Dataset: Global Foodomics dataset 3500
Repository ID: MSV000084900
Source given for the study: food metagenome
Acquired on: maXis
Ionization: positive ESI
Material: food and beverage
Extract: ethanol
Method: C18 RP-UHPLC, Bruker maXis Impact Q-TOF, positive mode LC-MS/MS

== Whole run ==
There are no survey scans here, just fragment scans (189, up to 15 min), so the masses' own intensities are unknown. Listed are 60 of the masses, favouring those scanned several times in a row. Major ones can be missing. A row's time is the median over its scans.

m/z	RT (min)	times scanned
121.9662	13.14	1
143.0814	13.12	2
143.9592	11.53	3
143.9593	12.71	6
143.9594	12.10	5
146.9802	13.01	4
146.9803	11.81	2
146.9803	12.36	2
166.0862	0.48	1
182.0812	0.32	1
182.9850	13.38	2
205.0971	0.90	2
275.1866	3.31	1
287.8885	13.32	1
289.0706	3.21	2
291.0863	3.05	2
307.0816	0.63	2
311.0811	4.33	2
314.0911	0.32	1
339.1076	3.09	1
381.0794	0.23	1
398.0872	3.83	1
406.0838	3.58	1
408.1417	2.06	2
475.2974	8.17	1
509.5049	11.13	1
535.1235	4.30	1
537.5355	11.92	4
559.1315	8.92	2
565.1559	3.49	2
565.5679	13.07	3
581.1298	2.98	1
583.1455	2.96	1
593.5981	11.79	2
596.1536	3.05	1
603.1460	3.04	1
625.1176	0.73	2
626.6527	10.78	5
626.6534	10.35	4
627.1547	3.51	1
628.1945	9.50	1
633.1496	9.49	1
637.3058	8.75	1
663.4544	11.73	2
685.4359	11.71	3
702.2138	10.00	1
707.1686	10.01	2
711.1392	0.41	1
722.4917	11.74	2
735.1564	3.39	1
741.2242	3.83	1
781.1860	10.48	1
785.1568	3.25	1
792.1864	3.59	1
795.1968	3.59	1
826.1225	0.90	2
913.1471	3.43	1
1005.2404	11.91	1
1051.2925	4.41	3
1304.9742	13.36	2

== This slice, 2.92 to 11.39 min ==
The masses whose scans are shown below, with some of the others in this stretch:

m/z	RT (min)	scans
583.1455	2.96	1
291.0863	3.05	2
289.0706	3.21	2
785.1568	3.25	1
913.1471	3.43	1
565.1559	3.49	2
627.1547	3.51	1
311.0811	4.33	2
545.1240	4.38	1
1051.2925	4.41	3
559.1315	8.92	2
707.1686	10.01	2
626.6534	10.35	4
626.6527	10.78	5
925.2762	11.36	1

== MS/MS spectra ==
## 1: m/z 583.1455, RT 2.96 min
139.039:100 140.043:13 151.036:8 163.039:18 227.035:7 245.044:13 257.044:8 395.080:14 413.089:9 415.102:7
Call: Tentative composition C29H27O13+. This scan alone may not settle the call.
Peak formulas, by exact mass: 139.039 C7H7O3+; 163.039 C9H7O3+; 245.044 C13H9O5+; 257.044 C14H9O5+; 415.102 C21H19O9+ (C8H8O4 lost)

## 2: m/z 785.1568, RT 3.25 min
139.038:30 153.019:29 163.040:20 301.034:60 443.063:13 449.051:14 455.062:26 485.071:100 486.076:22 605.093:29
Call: C36H33O20+; most likely C36H32O20 as [M+H]+. No structure assigned.
Peak formulas, by exact mass: 139.038 C7H7O3+; 153.019 C7H5O4+; 163.040 C9H7O3+; 301.034 C15H9O7+; 443.063 C21H15O11+; 449.051 C23H13O10+; 455.062 C22H15O11+; 485.071 C23H17O12+; 605.093 C30H21O14+ (C6H12O6 lost)
Candidates for C36H32O20 [M+H]+, with the chance of each: Desgalloyl theaflavonin, O=c1c(OC2OC(CO)C(O)C(O)C2O)c(-c2cc(O)c(O)c(O)c2-c2c(C3Oc4cc(O)cc(O)c4CC3O)cc(O)c(O)c2O)oc2cc(O)cc(O)c12: 0.34; something else: 0.66

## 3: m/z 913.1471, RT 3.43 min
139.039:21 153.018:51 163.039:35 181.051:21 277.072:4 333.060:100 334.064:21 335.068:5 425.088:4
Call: Tentative composition C44H33O22+.
Peak formulas, by exact mass: 139.039 C7H7O3+; 153.018 C7H5O4+; 163.039 C9H7O3+; 333.060 C16H13O8+; 425.088 C22H17O9+
Candidates for C44H32O22 [M+H]+, with the chance of each: O=C1C(O)=CC2(C3Oc4cc(O)cc(O)c4CC3OC(=O)c3cc(O)c(O)c(O)c3)C(=C1O)C(=O)C1(O)C(=O)C=C(C3Oc4cc(O)cc(O)c4CC3OC(=O)c3cc(O)c(O)c(O)c3)C12: 0.21; O=C1OC2Cc3c(O)cc(O)c(c3OC2c2cc(O)c(O)c(O)c2)C2c3c(O)cc(O)cc3OC(c3cc(O)c(O)c(O)c3Oc3cc1cc(O)c3O)C2OC(=O)c1cc(O)c(O)c(O)c1: 0.09; O=C(OC1Cc2c(O)cc3c(c2OC1c1cc(O)c(O)c(O)c1)C1c2c(O)cc(O)cc2OC(c2cc(O)c(O)c(O)c2)(O3)C1OC(=O)c1cc(O)c(O)c(O)c1)c1cc(O)c(O)c(O)c1: 0.08; O=C(OC1Cc2c(O)cc(O)cc2OC1C1=CC(=O)C2(O)C(=O)c3c(C4Oc5cc(O)cc(O)c5CC4OC(=O)c4cc(O)c(O)c(O)c4)cc(O)c(O)c3OC12)c1cc(O)c(O)c(O)c1: 0.06; something else: 0.56

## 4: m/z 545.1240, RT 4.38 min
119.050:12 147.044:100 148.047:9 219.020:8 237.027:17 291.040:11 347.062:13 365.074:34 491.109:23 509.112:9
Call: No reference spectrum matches. Formula: undetermined.

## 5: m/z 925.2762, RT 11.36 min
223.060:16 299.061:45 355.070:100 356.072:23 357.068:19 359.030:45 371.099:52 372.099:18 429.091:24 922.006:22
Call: Reads as siloxane background ion.

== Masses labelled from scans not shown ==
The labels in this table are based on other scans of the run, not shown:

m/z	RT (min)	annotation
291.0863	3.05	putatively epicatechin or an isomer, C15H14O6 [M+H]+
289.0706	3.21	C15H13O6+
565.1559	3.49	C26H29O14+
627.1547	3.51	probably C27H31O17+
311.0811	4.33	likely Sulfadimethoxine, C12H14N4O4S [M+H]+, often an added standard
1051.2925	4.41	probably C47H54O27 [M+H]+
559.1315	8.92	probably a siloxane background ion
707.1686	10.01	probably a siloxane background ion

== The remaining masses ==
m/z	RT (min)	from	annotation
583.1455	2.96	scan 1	tentatively C29H27O13+
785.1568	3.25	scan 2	probably C36H32O20 [M+H]+
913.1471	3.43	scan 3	tentatively C44H33O22+
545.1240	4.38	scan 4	no label
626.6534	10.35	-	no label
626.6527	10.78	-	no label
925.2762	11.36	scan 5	probably a siloxane background ion